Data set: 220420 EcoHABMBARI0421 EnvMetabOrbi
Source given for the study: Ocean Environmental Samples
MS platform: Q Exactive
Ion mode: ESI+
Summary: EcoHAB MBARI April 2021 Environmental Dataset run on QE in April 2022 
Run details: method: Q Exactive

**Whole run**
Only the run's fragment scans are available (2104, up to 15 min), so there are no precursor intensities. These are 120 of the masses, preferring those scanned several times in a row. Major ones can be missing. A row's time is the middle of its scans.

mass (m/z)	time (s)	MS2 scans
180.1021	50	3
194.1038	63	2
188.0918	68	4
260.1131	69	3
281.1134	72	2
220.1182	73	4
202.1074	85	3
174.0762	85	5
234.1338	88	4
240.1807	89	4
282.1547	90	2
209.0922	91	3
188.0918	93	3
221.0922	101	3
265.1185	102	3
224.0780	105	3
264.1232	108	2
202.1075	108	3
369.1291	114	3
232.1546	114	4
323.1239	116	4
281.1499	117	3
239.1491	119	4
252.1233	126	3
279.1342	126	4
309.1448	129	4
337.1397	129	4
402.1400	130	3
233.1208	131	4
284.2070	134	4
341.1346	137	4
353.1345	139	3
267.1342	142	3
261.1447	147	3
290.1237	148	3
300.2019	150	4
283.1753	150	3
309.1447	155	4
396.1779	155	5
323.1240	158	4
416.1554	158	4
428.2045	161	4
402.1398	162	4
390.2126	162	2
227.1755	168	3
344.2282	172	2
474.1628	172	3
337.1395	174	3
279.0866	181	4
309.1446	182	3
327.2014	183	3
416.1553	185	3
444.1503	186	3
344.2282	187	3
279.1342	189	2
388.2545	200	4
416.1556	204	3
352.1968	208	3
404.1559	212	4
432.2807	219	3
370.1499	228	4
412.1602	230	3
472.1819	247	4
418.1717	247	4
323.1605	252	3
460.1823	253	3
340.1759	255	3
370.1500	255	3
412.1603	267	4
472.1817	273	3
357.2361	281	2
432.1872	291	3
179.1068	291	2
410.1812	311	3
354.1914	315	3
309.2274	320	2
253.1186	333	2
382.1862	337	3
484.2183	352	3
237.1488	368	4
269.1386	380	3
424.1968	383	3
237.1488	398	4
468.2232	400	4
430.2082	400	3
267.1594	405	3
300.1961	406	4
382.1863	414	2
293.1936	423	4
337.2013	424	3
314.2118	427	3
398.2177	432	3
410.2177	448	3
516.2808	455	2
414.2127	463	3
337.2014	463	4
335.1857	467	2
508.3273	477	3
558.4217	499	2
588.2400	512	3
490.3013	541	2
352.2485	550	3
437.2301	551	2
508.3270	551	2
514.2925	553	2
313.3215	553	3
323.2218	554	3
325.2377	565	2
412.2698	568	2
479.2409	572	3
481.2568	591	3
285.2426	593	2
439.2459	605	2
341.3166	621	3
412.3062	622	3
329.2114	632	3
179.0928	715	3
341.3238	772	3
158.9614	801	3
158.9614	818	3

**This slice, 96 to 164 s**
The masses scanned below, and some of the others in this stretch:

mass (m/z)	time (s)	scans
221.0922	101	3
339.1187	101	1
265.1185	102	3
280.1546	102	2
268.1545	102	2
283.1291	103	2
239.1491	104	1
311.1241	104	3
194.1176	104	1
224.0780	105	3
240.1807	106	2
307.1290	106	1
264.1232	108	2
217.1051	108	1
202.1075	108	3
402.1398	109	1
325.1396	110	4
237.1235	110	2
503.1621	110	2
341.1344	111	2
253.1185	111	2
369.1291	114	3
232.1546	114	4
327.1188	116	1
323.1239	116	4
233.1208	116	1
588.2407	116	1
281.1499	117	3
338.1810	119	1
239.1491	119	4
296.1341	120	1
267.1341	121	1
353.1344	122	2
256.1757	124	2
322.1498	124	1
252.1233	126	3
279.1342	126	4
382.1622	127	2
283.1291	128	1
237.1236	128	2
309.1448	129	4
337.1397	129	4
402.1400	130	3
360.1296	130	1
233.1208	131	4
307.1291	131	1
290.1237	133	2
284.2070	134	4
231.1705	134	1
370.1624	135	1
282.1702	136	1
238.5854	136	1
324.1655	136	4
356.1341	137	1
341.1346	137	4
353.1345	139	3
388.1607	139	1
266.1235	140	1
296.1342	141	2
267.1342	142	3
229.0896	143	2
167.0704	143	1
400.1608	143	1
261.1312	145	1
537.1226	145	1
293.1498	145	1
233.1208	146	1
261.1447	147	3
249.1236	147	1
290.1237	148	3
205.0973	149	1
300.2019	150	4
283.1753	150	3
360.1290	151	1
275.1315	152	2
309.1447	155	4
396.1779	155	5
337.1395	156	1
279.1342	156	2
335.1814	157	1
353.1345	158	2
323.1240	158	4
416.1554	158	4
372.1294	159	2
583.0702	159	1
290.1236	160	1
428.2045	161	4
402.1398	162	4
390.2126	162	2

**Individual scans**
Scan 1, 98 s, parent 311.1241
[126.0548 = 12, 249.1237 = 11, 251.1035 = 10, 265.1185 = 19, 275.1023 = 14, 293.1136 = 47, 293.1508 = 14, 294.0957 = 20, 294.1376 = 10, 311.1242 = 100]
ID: C14H19N2O6+; most likely C14H18N2O6 as [M+H]+. No structure assigned.
Peak formulas, by exact mass: 126.0548: C6H8NO2+; 249.1237: C13H17N2O3+; 251.1035: C12H15N2O4+; 265.1185: C13H17N2O4+; 275.1023: C14H15N2O4+; 293.1136: C14H17N2O5+; 311.1242: C14H19N2O6+ precursor

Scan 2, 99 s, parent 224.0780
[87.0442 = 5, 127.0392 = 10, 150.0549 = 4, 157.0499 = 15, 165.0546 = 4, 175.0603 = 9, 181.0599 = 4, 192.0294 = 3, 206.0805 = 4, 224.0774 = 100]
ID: Small ions: 157.0499 C7H9O4+, 87.0442 C4H7O2+.

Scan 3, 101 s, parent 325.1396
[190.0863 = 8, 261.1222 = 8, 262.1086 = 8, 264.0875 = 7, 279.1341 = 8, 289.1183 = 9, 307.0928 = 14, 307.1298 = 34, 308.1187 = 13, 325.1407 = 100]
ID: C15H21N2O6+; most likely C15H20N2O6 as [M+H]+. No structure assigned.
Peak formulas, by exact mass: 190.0863: C11H12NO2+; 262.1086: C14H16NO4+; 264.0875: C13H14NO5+; 279.1341: C14H19N2O4+; 289.1183: C15H17N2O4+; 307.1298: C15H19N2O5+; 325.1407: C15H21N2O6+ precursor

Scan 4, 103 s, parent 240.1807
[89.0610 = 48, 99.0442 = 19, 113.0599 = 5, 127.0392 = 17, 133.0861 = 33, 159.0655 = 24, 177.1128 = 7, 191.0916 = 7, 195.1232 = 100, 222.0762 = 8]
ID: C10H26NO5+; most likely C10H22O5 as [M+NH4]+. No structure assigned.

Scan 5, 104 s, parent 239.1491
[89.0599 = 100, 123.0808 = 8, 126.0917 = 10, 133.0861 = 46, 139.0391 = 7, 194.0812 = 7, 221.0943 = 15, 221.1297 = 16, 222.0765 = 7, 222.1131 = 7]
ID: Small ions: 133.0861 C6H13O3+, 126.0917 C7H12NO+, 89.0599 C4H9O2+.

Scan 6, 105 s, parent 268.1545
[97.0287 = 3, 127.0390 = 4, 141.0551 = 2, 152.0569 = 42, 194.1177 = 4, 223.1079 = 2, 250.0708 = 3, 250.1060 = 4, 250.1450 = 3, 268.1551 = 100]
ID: The ion is C14H22NO4+. A better scan would help confirm this.

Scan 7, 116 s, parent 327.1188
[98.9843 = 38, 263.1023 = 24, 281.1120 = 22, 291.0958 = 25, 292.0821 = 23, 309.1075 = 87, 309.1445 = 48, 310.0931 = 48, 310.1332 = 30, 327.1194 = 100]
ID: The ion is C14H19N2O7+.

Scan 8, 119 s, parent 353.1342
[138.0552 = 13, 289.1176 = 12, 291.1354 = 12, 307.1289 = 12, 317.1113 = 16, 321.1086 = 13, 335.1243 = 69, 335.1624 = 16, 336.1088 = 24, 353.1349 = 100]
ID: The ion is C16H21N2O7+. A better scan would help confirm this.
Peak formulas, by exact mass: 138.0552: C7H8NO2+; 289.1176: C15H17N2O4+; 307.1289: C15H19N2O5+; 321.1086: C15H17N2O6+; 335.1243: C16H19N2O6+; 336.1088: C16H18NO7+; 353.1349: C16H21N2O7+ precursor

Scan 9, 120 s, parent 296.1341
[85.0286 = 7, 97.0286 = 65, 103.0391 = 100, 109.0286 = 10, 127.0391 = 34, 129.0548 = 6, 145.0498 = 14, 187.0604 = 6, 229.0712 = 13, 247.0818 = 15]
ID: C11H22NO8+; most likely C11H18O8 as [M+NH4]+. No structure assigned.
Peak formulas, by exact mass: 85.0286: C4H5O2+; 97.0286: C5H5O2+; 103.0391: C4H7O3+; 109.0286: C6H5O2+; 127.0391: C6H7O3+; 129.0548: C6H9O3+; 145.0498: C6H9O4+; 187.0604: C8H11O5+; 229.0712: C10H13O6+; 247.0818: C10H15O7+

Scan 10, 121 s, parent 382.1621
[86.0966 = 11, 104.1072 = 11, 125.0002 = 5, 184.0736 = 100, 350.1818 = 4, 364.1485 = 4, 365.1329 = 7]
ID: Tentative formulas, best first: C15H29NO8P+, score 0.62. Assuming C15H29NO8P+: assigned product ions: 184.0736 C5H15NO4P+, 125.0002 C2H6O4P+, 104.1072 C5H14NO+, 86.0966 C5H12N+.

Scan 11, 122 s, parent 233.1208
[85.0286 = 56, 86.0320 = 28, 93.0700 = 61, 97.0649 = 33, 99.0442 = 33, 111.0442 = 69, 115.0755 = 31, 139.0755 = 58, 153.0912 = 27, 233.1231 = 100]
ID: Small ions: 115.0755 C6H11O2+, 99.0442 C5H7O2+, 97.0649 C6H9O+, 85.0286 C4H5O2+.

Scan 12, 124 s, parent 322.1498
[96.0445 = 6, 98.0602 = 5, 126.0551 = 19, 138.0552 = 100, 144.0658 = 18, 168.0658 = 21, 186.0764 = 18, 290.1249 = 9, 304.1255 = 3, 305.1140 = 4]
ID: C13H24NO8+; most likely C13H23NO8 as [M+H]+. No structure assigned.
Peak formulas, by exact mass: 96.0445: C5H6NO+; 98.0602: C5H8NO+; 126.0551: C6H8NO2+; 138.0552: C7H8NO2+; 144.0658: C6H10NO3+; 168.0658: C8H10NO3+; 186.0764: C8H12NO4+

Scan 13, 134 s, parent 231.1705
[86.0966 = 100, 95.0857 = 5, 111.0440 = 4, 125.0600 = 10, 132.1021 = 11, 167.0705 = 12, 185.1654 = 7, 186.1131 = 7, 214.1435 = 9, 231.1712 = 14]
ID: C11H23N2O3+; most likely C11H22N2O3 as [M+H]+. No structure assigned.
Peak formulas, by exact mass: 86.0966: C5H12N+; 95.0857: C7H11+; 111.0440: C6H7O2+; 125.0600: C7H9O2+; 132.1021: C6H14NO2+; 185.1654: C10H21N2O+; 186.1131: C9H16NO3+; 214.1435: C11H20NO3+; 231.1712: C11H23N2O3+ precursor

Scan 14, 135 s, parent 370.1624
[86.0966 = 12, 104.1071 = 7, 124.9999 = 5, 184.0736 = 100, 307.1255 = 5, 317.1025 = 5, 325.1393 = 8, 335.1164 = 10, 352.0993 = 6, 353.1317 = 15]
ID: Tentatively the lipid LPC 6:1;O (C14H28NO8P, [M+H]+).
Peak formulas, by exact mass: 86.0966: C5H12N+; 104.1071: C5H14NO+; 124.9999: C2H6O4P+; 184.0736: C5H15NO4P+

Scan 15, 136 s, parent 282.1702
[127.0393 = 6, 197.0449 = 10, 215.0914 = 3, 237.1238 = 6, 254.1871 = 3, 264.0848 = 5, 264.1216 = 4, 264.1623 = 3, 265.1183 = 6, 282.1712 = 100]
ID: The ion is C15H24NO4+. A better scan would help confirm this.

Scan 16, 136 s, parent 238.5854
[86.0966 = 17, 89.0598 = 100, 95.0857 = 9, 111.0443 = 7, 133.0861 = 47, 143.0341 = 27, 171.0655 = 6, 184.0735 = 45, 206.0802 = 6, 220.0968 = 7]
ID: Unknown.

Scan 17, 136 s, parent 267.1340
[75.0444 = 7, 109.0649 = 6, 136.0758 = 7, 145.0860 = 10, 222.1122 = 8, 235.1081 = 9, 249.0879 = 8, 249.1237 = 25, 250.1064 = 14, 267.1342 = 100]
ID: C13H19N2O4+; most likely C13H18N2O4 as [M+H]+. No structure assigned.
Peak formulas, by exact mass: 75.0444: C3H7O2+; 109.0649: C7H9O+; 136.0758: C8H10NO+; 145.0860: C7H13O3+; 222.1122: C12H16NO3+; 235.1081: C12H15N2O3+; 249.1237: C13H17N2O3+; 267.1342: C13H19N2O4+ precursor

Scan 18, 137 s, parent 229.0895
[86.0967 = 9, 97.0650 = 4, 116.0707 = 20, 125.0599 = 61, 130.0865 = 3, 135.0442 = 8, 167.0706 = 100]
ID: Small ions: 167.0706 C9H11O3+, 125.0599 C7H9O2+.

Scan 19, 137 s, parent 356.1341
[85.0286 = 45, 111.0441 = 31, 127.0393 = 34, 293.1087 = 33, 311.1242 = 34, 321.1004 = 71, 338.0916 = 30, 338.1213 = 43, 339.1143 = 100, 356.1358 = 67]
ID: Ion formula probably C16H22NO8+. A better scan would help confirm this.

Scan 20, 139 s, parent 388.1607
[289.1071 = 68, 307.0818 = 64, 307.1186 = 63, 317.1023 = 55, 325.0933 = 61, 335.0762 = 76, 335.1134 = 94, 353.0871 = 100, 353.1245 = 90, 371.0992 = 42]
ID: The ion is C17H26NO9+.
Peak formulas, by exact mass: 289.1071: C16H17O5+; 307.0818: C15H15O7+; 307.1186: C16H19O6+; 317.1023: C17H17O6+; 335.1134: C17H19O7+; 353.1245: C17H21O8+

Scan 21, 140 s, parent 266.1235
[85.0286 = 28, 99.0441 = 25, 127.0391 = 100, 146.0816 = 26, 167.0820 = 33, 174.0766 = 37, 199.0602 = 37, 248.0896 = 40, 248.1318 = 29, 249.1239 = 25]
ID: Ion formula probably C10H20NO7+.
Peak formulas, by exact mass: 85.0286: C4H5O2+; 99.0441: C5H7O2+; 127.0391: C6H7O3+; 146.0816: C6H12NO3+; 174.0766: C7H12NO4+; 199.0602: C9H11O5+

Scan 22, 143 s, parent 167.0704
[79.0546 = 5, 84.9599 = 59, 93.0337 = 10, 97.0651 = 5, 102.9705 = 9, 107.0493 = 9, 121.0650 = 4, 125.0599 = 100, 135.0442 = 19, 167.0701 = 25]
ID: The ion is C9H11O3+.
Peak formulas, by exact mass: 79.0546: C6H7+; 93.0337: C6H5O+; 97.0651: C6H9O+; 107.0493: C7H7O+; 121.0650: C8H9O+; 125.0599: C7H9O2+; 135.0442: C8H7O2+; 167.0701: C9H11O3+ precursor

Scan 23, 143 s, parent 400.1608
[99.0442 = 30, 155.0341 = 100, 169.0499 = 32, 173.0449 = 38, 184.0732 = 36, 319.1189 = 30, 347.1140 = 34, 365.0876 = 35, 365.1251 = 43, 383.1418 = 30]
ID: Small ions: 173.0449 C7H9O5+, 169.0499 C8H9O4+, 155.0341 C7H7O4+, 99.0442 C5H7O2+.

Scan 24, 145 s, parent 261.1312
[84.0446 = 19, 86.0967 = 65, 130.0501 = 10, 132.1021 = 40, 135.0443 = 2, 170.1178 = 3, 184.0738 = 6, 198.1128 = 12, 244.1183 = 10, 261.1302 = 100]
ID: Small ions: 132.1021 C6H14NO2+, 86.0967 C5H12N+, 84.0446 C4H6NO+.

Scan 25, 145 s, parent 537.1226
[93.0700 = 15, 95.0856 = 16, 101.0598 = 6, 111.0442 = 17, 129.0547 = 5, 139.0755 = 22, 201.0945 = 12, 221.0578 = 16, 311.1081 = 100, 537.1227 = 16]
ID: Small ions: 139.0755 C8H11O2+, 111.0442 C6H7O2+, 101.0598 C5H9O2+, 95.0856 C7H11+, 93.0700 C7H9+.

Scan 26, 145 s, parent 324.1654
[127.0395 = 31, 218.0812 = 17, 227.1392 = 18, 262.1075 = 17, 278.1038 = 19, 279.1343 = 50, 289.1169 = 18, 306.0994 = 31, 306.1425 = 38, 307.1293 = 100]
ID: Ion formula probably C13H26NO8+. The call may need more than this one scan.

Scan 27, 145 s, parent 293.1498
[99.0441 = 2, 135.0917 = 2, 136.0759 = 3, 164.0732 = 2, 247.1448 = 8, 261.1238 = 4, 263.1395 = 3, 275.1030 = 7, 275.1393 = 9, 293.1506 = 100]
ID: Ion formula probably C15H21N2O4+.
Peak formulas, by exact mass: 99.0441: C5H7O2+; 135.0917: C8H11N2+; 136.0759: C8H10NO+; 247.1448: C14H19N2O2+; 261.1238: C14H17N2O3+; 263.1395: C14H19N2O3+; 275.1393: C15H19N2O3+; 293.1506: C15H21N2O4+ precursor
Chance of each structure for C15H20N2O4 [M+H]+: Epiderstatin, CC1CC(C)C(O)=NC1=CC(=O)CC1CC(=O)N=C(O)C1: 19%; CC1=C(N2CC(O)C3(CC4CCC(C3)N4)C2=O)COC1=O: 3%; something else: 78%

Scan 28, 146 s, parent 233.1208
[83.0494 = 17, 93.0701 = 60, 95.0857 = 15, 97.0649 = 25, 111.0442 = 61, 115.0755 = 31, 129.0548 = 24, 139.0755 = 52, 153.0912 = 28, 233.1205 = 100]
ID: Tentative formulas, best first: C11H21O3S+, score 0.86. Assuming C11H21O3S+: fragments: 153.0912 C9H13O2+, 139.0755 C8H11O2+, 129.0548 C6H9O3+, 115.0755 C6H11O2+, 111.0442 C6H7O2+, 97.0649 C6H9O+, 95.0857 C7H11+, 93.0701 C7H9+, 83.0494 C5H7O+.

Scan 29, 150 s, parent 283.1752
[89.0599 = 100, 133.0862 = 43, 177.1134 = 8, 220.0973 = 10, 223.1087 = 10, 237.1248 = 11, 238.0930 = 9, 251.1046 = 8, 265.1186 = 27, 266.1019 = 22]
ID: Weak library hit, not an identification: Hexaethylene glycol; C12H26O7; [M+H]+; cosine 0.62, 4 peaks. Small ions: 133.0862 C6H13O3+, 89.0599 C4H9O2+.

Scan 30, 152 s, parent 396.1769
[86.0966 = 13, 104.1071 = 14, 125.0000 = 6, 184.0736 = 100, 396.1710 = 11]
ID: Tentatively the lipid LPC 8:2;O (C16H30NO8P, [M+H]+).
Peak formulas, by exact mass: 86.0966: C5H12N+; 104.1071: C5H14NO+; 125.0000: C2H6O4P+; 184.0736: C5H15NO4P+

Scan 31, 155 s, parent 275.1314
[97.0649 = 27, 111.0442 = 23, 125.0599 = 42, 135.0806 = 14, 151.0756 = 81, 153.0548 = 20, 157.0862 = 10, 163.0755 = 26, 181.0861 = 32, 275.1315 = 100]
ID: Tentative formulas, best first: C13H23O4S+, score 0.88. If right, neutral C13H22O4S, [M+H]+. Assuming C13H23O4S+: fragment formulas: 181.0861 C10H13O3+, 163.0755 C10H11O2+, 157.0862 C8H13O3+, 153.0548 C8H9O3+, 151.0756 C9H11O2+, 135.0806 C9H11O+, 125.0599 C7H9O2+, 111.0442 C6H7O2+, 97.0649 C6H9O+.

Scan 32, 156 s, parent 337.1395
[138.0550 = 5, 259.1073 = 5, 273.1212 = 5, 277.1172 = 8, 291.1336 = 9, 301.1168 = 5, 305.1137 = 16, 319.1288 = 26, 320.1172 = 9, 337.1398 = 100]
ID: C16H21N2O6+; most likely C16H20N2O6 as [M+H]+. No structure assigned.
Peak formulas, by exact mass: 138.0550: C7H8NO2+; 259.1073: C14H15N2O3+; 273.1212: C12H19NO6+•; 291.1336: C15H19N2O4+; 305.1137: C15H17N2O5+; 319.1288: C16H19N2O5+; 337.1398: C16H21N2O6+ precursor

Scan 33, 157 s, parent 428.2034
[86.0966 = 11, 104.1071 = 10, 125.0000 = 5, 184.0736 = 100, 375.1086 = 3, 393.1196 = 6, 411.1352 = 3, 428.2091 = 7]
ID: Likely the lipid LPC 9:1;O2 (C17H34NO9P, [M+H]+).
Peak formulas, by exact mass: 86.0966: C5H12N+; 104.1071: C5H14NO+; 125.0000: C2H6O4P+; 184.0736: C5H15NO4P+; 428.2091: C17H35NO9P+ precursor

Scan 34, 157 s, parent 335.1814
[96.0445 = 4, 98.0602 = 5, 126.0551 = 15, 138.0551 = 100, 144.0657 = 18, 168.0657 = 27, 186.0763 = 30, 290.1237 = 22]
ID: Ion formula probably C14H27N2O7+. Class: Organooxygen compounds.
Peak formulas, by exact mass: 98.0602: C5H8NO+; 126.0551: C6H8NO2+; 138.0551: C7H8NO2+; 144.0657: C6H10NO3+; 168.0657: C8H10NO3+; 186.0763: C8H12NO4+; 290.1237: C12H20NO7+

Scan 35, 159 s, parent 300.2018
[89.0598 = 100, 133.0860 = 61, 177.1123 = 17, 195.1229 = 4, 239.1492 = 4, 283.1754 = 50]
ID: C12H26O7, seen as [M+NH4]+; assigned to Hexaethylene glycol, OCCOCCOCCOCCOCCOCCO.
Peak formulas, by exact mass: 89.0598: C4H9O2+; 133.0860: C6H13O3+; 283.1754: C12H27O7+
Chance of each structure for C12H26O7 [M+NH4]+: Hexaethylene glycol, OCCOCCOCCOCCOCCOCCO: 95%; something else: 5%

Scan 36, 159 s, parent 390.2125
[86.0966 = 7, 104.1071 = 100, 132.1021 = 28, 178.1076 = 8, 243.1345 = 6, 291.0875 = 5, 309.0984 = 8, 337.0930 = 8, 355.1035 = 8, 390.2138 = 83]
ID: Ion formula probably C18H32NO8+. The call may need more than this one scan.
Peak formulas, by exact mass: 178.1076: C7H16NO4+; 390.2138: C18H32NO8+ precursor

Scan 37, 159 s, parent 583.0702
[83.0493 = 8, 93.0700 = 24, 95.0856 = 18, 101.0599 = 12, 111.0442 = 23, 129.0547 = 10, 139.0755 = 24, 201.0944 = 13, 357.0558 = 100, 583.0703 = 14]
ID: Small ions: 139.0755 C8H11O2+, 129.0547 C6H9O3+, 111.0442 C6H7O2+, 101.0599 C5H9O2+, 95.0856 C7H11+, 93.0700 C7H9+, 83.0493 C5H7O+.

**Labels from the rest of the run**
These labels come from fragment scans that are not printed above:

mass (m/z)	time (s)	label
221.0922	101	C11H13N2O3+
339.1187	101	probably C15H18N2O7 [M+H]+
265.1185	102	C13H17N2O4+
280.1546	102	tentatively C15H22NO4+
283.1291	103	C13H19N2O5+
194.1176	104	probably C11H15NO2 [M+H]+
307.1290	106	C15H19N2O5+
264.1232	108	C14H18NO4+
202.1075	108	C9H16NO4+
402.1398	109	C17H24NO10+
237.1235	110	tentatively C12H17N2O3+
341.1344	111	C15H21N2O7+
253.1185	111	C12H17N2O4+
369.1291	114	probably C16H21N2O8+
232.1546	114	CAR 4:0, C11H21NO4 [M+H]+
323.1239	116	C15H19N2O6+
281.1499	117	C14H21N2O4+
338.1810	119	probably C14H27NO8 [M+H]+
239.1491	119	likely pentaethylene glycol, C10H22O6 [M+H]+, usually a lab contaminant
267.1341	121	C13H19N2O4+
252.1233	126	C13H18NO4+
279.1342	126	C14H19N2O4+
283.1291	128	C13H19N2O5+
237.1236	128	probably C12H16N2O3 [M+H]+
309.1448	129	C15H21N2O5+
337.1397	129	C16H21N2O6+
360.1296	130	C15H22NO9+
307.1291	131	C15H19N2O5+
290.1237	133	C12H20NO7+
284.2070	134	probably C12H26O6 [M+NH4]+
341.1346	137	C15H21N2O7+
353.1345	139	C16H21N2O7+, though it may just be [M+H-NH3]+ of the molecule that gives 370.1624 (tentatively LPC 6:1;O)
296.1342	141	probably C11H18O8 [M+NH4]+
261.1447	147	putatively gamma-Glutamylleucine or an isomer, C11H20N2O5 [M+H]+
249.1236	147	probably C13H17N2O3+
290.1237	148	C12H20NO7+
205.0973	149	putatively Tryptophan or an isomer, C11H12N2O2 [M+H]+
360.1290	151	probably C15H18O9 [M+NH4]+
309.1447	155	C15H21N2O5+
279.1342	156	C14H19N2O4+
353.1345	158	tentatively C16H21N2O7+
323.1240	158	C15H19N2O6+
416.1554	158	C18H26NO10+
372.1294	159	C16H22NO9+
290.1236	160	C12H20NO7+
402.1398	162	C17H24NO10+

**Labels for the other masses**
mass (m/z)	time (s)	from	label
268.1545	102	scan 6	probably C14H22NO4+
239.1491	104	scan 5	unassigned
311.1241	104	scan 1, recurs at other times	probably C14H18N2O6 [M+H]+ (perhaps background, or a peak's tail)
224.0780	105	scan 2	unassigned
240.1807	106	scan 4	probably C10H22O5 [M+NH4]+
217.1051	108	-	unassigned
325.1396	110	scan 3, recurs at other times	probably C15H20N2O6 [M+H]+ (perhaps background, or a peak's tail)
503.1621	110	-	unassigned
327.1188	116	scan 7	probably C14H19N2O7+
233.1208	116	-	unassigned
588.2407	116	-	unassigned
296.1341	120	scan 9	probably C11H18O8 [M+NH4]+
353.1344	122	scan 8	probably C16H21N2O7+
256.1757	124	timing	probably [M+NH4]+ of the molecule that gives 239.1491 (likely pentaethylene glycol), usually a lab contaminant
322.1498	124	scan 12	probably C13H23NO8 [M+H]+
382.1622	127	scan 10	unassigned
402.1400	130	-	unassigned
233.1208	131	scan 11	unassigned
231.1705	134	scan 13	probably C11H22N2O3 [M+H]+
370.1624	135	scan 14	tentatively LPC 6:1;O, C14H28NO8P [M+H]+
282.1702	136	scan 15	probably C15H24NO4+
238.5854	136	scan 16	unassigned
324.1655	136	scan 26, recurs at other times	tentatively C13H26NO8+ (perhaps background, or a peak's tail)
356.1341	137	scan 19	tentatively C16H22NO8+
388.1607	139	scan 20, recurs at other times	C17H26NO9+ (perhaps background, or a peak's tail)
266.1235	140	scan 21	tentatively C10H20NO7+
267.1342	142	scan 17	probably C13H18N2O4 [M+H]+
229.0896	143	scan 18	unassigned
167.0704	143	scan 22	C9H11O3+
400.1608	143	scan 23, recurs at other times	unassigned (perhaps background, or a peak's tail)
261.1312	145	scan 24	unassigned
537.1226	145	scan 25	unassigned
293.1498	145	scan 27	tentatively C15H21N2O4+
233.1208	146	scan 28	unassigned
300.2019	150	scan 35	Hexaethylene glycol, C12H26O7 [M+NH4]+, usually a lab contaminant
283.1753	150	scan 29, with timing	probably [M+H]+ of the molecule that gives 300.2019 (Hexaethylene glycol), usually a lab contaminant
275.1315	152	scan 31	unassigned
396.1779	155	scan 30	tentatively LPC 8:2;O, C16H30NO8P [M+H]+
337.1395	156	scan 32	probably C16H20N2O6 [M+H]+
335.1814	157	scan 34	tentatively C14H27N2O7+
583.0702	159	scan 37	unassigned
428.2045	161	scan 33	likely LPC 9:1;O2, C17H34NO9P [M+H]+
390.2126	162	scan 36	tentatively C18H32NO8+

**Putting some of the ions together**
- At 119 s, 2 masses probably come from one molecule, likely pentaethylene glycol (C10H22O6), usually a lab contaminant: 239.1491 [M+H]+ and 256.1757 [M+NH4]+.
- At 150 s, 2 masses probably come from one molecule, Hexaethylene glycol (C12H26O7), usually a lab contaminant: 300.2019 [M+NH4]+ and 283.1753 [M+H]+.